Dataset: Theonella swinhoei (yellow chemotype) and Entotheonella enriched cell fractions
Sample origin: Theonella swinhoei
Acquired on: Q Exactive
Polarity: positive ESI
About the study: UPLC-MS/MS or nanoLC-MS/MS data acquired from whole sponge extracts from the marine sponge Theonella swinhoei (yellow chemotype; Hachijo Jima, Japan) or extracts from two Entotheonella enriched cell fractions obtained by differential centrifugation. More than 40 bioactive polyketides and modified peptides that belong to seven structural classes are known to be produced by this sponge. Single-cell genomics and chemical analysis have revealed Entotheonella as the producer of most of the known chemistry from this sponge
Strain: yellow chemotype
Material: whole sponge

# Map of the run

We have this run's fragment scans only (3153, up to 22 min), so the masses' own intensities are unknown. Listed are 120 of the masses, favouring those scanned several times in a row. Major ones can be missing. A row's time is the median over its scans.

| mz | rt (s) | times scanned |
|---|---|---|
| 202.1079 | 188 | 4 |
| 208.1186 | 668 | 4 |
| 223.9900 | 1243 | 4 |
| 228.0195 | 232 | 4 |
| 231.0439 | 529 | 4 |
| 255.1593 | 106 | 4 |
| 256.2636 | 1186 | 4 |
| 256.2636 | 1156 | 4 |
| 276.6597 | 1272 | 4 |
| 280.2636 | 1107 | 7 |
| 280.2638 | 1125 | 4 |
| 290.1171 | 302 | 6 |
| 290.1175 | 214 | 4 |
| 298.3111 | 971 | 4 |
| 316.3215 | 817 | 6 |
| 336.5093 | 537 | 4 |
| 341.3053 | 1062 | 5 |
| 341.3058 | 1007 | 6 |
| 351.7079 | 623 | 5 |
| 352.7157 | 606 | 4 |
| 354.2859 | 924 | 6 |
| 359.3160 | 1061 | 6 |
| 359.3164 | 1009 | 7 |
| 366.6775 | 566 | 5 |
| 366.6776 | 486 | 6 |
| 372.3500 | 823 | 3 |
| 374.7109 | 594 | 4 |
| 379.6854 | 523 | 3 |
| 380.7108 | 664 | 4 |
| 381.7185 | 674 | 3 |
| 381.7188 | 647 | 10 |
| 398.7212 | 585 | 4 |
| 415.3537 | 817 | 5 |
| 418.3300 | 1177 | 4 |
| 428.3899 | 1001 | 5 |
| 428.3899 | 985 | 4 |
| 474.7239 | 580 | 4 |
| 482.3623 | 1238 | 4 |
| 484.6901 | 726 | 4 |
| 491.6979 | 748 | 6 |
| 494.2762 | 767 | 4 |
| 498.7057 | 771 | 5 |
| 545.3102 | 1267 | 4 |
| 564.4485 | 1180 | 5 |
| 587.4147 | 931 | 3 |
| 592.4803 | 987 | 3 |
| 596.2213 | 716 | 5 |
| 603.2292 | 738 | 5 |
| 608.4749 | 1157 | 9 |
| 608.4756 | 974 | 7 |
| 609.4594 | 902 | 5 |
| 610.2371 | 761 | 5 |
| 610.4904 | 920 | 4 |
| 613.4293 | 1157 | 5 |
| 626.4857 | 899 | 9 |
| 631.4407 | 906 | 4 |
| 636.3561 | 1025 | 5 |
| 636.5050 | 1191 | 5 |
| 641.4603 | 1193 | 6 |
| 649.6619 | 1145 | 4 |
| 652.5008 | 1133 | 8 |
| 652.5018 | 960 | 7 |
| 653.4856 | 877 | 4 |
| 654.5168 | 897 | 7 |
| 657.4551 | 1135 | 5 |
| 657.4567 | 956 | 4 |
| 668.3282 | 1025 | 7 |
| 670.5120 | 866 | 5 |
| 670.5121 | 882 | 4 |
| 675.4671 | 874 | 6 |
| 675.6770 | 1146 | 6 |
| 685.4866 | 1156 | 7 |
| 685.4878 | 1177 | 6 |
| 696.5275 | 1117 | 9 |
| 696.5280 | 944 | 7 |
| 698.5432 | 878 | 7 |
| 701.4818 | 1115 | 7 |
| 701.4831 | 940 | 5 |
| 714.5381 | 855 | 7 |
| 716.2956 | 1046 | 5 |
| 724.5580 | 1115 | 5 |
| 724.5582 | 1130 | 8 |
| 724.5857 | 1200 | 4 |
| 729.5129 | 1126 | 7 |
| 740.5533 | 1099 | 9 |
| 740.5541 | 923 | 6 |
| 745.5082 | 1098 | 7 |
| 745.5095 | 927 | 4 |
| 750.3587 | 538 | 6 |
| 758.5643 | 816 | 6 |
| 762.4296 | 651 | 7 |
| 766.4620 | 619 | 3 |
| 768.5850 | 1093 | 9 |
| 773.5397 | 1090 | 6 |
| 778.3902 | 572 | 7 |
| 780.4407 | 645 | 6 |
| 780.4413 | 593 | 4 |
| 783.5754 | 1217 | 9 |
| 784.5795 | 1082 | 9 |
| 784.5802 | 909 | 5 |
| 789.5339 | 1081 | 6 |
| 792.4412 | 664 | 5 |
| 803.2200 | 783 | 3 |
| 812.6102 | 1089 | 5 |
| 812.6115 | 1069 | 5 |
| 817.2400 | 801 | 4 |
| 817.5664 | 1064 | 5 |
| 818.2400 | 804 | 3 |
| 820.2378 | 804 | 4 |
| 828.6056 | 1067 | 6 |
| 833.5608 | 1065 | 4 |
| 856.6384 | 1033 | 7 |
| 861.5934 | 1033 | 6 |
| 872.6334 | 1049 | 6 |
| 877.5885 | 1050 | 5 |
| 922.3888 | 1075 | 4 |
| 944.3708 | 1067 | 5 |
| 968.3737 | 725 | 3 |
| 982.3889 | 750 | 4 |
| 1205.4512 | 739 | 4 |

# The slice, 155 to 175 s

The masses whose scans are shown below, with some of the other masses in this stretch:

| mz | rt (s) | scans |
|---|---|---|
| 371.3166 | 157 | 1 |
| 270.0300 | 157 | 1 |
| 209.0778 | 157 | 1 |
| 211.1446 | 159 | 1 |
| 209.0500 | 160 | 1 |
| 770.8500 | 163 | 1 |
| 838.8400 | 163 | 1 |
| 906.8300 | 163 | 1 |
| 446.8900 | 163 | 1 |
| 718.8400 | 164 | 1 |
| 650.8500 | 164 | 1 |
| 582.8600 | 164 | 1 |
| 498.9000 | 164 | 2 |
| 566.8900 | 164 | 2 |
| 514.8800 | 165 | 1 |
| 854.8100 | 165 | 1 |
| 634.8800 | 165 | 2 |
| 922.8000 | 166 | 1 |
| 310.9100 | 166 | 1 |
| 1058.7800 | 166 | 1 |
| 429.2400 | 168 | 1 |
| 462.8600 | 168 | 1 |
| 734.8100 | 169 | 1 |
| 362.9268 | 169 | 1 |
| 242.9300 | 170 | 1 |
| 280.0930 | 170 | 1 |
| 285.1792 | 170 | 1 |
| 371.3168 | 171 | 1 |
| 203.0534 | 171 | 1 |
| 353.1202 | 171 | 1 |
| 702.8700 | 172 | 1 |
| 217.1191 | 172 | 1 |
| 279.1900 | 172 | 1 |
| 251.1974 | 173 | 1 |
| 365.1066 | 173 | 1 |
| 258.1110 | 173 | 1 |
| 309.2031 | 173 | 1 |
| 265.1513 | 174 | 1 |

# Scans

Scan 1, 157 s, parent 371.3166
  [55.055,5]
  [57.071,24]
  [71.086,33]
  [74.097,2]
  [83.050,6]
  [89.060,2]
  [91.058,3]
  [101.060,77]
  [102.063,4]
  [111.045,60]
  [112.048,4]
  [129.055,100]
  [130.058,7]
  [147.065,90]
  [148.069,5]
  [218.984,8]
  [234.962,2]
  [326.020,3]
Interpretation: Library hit: Di(2-ethylhexyl) adipate; C22H42O4; [M+H]+; CCCCC(CC)COC(=O)CCCCC(=O)OCC(CC)CCCC. (Fatty Acyls).
Peaks:
55.055 C4H7+
57.071 C4H9+ (*CCCC)
71.086 C5H11+
83.050 C5H7O+
101.060 C5H9O2+
111.045 C6H7O2+
129.055 C6H9O3+
147.065 C6H11O4+

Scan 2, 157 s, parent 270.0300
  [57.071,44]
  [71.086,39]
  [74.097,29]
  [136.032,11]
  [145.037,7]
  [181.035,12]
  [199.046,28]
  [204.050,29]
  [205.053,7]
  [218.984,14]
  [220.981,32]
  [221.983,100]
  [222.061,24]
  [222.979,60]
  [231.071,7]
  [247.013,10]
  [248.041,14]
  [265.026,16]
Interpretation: Fragments with one fitting formula: 57.071 C4H9+.

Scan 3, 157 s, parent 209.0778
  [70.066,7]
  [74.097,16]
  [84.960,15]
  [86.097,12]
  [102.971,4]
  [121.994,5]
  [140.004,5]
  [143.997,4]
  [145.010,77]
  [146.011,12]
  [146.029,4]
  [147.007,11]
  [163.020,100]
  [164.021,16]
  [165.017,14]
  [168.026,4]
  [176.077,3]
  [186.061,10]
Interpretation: No annotation.

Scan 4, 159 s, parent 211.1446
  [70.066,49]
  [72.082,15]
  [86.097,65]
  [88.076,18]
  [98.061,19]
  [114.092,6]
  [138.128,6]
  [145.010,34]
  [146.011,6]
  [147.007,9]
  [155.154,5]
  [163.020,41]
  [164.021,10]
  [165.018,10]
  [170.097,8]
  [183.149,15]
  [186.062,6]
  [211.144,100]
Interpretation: Ion formula C11H19N2O2+; adduct and structure open. Likely class: Carboxylic acids and derivatives.
Possible structures (probability):
Cyclo(proline-leucine), CC(C)CC1NC(=O)C2CCCN2C1=O as [M+H]+, p=10%
Pro-ile, CCC(C)C(NC(=O)C1CCCN1)C(=O)O as [M+H-H2O]+, p=3%
none of these, p=87%
Peaks:
70.066 C4H8N+
72.082 C4H10N+
86.097 C5H12N+
88.076 C4H10NO+
98.061 C5H8NO+
114.092 C6H12NO+ (C5H7NO lost)
138.128 C9H16N+ (C2H3NO2 lost)
155.154 C9H19N2+ (C2O2 lost)
183.149 C10H19N2O+ (CO lost)
211.144 C11H19N2O2+ (precursor)

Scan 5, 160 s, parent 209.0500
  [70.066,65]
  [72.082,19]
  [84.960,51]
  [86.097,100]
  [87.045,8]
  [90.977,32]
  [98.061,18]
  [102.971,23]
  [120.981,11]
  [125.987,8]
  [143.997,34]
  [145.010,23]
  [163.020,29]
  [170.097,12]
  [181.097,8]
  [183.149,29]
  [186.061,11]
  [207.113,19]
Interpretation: Fragments with one fitting formula: 87.045 C4H7O2+, 70.066 C4H8N+.

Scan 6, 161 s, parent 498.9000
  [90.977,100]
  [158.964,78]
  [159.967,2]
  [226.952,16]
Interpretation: Likely salt cluster ion.

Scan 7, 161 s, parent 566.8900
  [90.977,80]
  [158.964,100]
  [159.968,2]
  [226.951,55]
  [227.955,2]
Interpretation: Likely salt cluster ion.

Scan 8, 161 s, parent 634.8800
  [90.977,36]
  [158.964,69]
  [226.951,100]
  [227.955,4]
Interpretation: Likely salt cluster ion.

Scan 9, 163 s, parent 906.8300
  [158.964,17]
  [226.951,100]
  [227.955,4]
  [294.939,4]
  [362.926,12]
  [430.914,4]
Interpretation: Likely salt cluster ion.

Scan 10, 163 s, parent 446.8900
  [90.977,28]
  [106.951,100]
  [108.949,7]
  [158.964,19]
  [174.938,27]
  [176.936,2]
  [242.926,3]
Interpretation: Likely inorganic or metal-containing ion.

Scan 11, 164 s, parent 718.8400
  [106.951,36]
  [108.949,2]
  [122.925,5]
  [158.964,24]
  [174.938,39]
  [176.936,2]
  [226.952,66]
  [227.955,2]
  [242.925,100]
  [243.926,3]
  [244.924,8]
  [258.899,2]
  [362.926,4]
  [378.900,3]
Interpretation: Reads as salt cluster ion (C10H10O20Na10K+).

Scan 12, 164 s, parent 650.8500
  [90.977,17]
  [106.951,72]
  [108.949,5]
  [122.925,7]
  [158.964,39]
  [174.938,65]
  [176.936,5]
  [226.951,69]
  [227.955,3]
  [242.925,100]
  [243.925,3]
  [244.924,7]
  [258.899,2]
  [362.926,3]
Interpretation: Likely inorganic or metal-containing ion.

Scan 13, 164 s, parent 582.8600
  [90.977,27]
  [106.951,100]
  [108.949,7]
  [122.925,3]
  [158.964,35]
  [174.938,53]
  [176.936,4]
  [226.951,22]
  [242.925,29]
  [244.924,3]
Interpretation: Likely inorganic or metal-containing ion.

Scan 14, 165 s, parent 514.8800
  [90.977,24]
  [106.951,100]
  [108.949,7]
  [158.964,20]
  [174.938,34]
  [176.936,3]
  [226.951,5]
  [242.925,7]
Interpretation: Likely inorganic or metal-containing ion.

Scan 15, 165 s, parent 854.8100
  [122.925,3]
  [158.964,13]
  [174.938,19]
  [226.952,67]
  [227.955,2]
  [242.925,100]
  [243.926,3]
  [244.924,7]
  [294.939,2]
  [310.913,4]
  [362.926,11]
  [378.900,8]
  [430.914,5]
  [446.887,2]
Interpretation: Reads as salt cluster ion (C12H12O24Na12K+).

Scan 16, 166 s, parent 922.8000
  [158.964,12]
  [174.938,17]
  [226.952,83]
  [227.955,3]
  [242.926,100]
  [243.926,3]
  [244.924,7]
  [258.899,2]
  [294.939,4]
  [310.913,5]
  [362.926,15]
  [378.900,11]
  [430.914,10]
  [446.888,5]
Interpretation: Reads as salt cluster ion (C13H9O22F6Na11K+).

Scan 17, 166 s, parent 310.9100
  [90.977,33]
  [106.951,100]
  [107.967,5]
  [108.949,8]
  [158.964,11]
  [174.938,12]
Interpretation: Likely inorganic or metal-containing ion.

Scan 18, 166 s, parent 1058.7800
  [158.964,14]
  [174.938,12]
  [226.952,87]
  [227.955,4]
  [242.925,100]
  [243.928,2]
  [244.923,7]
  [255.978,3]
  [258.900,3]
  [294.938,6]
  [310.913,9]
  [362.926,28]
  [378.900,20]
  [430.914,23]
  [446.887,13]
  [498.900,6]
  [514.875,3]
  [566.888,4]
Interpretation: Reads as salt cluster ion (C15H11O26F6Na13K+).

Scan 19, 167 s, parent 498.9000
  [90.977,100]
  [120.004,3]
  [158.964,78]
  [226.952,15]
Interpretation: Likely salt cluster ion.

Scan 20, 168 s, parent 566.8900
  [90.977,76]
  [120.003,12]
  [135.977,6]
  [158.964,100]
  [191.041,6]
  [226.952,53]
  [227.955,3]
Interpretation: Likely salt cluster ion.

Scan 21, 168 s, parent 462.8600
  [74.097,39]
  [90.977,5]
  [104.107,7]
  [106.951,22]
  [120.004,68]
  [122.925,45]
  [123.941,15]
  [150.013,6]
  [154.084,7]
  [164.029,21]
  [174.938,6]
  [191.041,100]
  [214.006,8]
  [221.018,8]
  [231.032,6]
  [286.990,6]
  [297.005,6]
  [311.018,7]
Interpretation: Fragments with one fitting formula: 104.107 C5H14NO+, 74.097 C4H12N+.

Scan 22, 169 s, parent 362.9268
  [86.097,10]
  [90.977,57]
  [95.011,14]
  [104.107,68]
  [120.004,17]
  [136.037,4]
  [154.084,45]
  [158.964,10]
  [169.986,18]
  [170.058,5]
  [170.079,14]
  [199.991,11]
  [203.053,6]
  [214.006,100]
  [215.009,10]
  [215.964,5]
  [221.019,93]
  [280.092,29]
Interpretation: Fragments with one fitting formula: 104.107 C5H14NO+, 86.097 C5H12N+.

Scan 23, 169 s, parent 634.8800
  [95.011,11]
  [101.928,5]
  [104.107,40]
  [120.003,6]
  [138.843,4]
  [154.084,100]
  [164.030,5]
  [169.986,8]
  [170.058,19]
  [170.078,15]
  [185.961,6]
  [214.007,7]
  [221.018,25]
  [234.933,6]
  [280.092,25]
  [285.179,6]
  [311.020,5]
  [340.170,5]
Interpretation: Likely salt cluster ion. This scan alone may not settle the call.

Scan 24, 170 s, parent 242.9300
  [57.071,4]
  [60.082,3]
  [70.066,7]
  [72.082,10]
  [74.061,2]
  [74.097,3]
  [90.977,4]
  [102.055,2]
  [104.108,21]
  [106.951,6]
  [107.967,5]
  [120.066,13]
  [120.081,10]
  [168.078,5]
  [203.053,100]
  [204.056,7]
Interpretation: Likely inorganic or metal-containing ion. This scan alone may not settle the call.

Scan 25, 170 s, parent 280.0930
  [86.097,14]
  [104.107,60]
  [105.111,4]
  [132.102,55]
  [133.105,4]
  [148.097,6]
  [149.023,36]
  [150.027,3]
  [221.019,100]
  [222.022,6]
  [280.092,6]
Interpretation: [M+Na]+ of C8H20NO6P: Glycero-3-phosphocholine, C[N+](C)(C)CCOP(=O)([O-])OCC(O)CO. Likely class: Glycerophospholipids.
Possible structures for C8H20NO6P [M+Na]+ (probability):
Glycero-3-phosphocholine, C[N+](C)(C)CCOP(=O)([O-])OCC(O)CO, p=92%
none of these, p=8%
Peaks:
86.097 C5H12N+
104.107 C5H14NO+ choline
132.102 C6H14NO2+
148.097 C6H14NO3+
221.019 C5H11NaO6P+ (*CCOP(=O)([O-])OCC(O)CO)
280.092 C8H20NNaO6P+ (precursor)

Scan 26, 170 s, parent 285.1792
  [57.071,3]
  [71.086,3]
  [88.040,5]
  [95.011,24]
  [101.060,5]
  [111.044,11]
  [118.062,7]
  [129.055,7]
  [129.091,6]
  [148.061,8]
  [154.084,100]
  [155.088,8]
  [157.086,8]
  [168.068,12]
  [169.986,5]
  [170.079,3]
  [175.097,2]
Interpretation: Ion formula probably C12H26N2NaO4+.
Peaks:
88.040 C3H6NO2+
95.011 C3H4NaO2+
101.060 C5H9O2+
111.044 C6H7O2+
129.055 C6H9O3+
129.091 C7H13O2+
148.061 C5H10NO4+
154.084 C6H13NNaO2+
157.086 C8H13O3+

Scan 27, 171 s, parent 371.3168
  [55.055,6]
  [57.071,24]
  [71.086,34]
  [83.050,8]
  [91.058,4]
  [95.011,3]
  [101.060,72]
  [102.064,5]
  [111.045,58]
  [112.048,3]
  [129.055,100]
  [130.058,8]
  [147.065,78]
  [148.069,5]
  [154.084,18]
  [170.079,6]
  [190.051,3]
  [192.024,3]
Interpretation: Putatively Di(2-ethylhexyl) adipate (C22H42O4, [M+H]+): CCCCC(CC)COC(=O)CCCCC(=O)OCC(CC)CCCC. (Lipids and lipid-like molecules > Fatty Acyls).
Peaks:
55.055 C4H7+
57.071 C4H9+ (*CCCC)
71.086 C5H11+
83.050 C5H7O+
101.060 C5H9O2+
111.045 C6H7O2+
129.055 C6H9O3+
147.065 C6H11O4+

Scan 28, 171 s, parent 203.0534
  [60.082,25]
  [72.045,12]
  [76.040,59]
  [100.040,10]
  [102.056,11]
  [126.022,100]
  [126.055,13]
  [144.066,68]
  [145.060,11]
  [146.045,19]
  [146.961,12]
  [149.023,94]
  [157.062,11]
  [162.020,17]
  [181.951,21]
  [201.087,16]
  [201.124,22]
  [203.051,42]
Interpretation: Ion formula probably C6H12NaO6+. The call may need more than this one scan. Much of the strong signal is not assigned to this ion.

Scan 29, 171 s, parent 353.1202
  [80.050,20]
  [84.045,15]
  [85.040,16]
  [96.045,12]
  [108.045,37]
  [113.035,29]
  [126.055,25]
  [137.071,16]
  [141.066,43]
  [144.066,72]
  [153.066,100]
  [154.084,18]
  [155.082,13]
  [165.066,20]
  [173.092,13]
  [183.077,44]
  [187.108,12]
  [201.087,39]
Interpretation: Tentative formulas, best first: C12H21N2O10+, score 0.47. Fragments with one fitting formula: 173.092 C7H13N2O3+, 155.082 C7H11N2O2+, 144.066 C6H10NO3+, 141.066 C6H9N2O2+, 126.055 C6H8NO2+, 113.035 C4H5N2O2+, 108.045 C6H6NO+, 96.045 C5H6NO+, 85.040 C3H5N2O+, 84.045 C4H6NO+, 80.050 C5H6N+.

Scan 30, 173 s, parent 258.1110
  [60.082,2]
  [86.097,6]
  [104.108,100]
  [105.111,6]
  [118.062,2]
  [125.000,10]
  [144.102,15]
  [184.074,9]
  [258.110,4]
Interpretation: Elutes with scan 25, and together they fit one molecule, C8H20NO6P, as [M+Na]+ there and [M+H]+ here. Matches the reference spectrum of Glycero-3-phosphocholine. Formula C8H20NO6P, ion [M+H]+, structure C[N+](C)(C)CCOP(=O)([O-])OCC(O)CO. A positional isomer or stereoisomer could give the same spectrum. Belongs to Lipids and lipid-like molecules / Glycerophospholipids.
Peaks:
60.082 C3H10N+
86.097 C5H12N+
104.108 C5H14NO+
125.000 C2H6O4P+
184.074 C5H15NO4P+ (C3H6O2 lost)
258.110 C8H21NO6P+ (precursor)

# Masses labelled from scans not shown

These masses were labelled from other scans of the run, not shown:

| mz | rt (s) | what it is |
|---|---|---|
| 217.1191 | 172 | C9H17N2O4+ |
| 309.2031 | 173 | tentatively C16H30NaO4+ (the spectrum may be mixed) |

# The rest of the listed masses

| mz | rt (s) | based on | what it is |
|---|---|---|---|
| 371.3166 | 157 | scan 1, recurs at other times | putatively Di(2-ethylhexyl) adipate, C22H42O4 [M+H]+, usually a lab contaminant (perhaps background, or a peak's tail) |
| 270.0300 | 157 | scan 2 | unknown |
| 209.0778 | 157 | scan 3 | unknown |
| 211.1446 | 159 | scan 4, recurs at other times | C11H19N2O2+ (perhaps background, or a peak's tail) |
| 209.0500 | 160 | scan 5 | unknown |
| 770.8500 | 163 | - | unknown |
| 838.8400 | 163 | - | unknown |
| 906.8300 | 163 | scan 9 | probably a salt cluster ion |
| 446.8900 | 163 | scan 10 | probably an inorganic or metal-containing ion |
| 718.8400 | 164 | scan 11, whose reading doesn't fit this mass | unknown |
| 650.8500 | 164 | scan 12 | probably an inorganic or metal-containing ion |
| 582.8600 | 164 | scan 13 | probably an inorganic or metal-containing ion |
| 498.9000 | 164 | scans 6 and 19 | probably a salt cluster ion |
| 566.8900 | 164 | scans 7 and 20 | probably a salt cluster ion |
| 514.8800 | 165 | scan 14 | probably an inorganic or metal-containing ion |
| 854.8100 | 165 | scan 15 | probably a salt cluster ion |
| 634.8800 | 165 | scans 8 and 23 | probably a salt cluster ion |
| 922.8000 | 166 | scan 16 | probably a salt cluster ion |
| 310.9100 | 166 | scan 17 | probably an inorganic or metal-containing ion |
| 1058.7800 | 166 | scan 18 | probably a salt cluster ion |
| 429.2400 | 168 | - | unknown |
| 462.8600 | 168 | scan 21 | unknown |
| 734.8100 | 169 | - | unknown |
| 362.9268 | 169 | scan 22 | unknown |
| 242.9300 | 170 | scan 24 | probably an inorganic or metal-containing ion |
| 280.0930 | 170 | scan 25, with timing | probably [M+Na]+ of the molecule that gives 258.1110 (putatively Glycero-3-phosphocholine) |
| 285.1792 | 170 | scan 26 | tentatively C12H26N2NaO4+ |
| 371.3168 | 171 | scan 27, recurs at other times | putatively Di(2-ethylhexyl) adipate, C22H42O4 [M+H]+, usually a lab contaminant (perhaps background, or a peak's tail) |
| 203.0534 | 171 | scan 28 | tentatively C6H12NaO6+ (the spectrum may be mixed) |
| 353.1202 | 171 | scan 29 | unknown |
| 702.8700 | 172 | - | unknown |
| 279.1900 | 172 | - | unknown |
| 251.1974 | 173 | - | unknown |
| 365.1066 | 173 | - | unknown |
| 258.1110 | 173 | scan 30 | putatively Glycero-3-phosphocholine, C8H20NO6P [M+H]+ |
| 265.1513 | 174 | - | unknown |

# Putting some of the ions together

- At 173 s, 2 masses probably come from one molecule, putatively Glycero-3-phosphocholine (C8H20NO6P): 258.1110 [M+H]+ and 280.0930 [M+Na]+.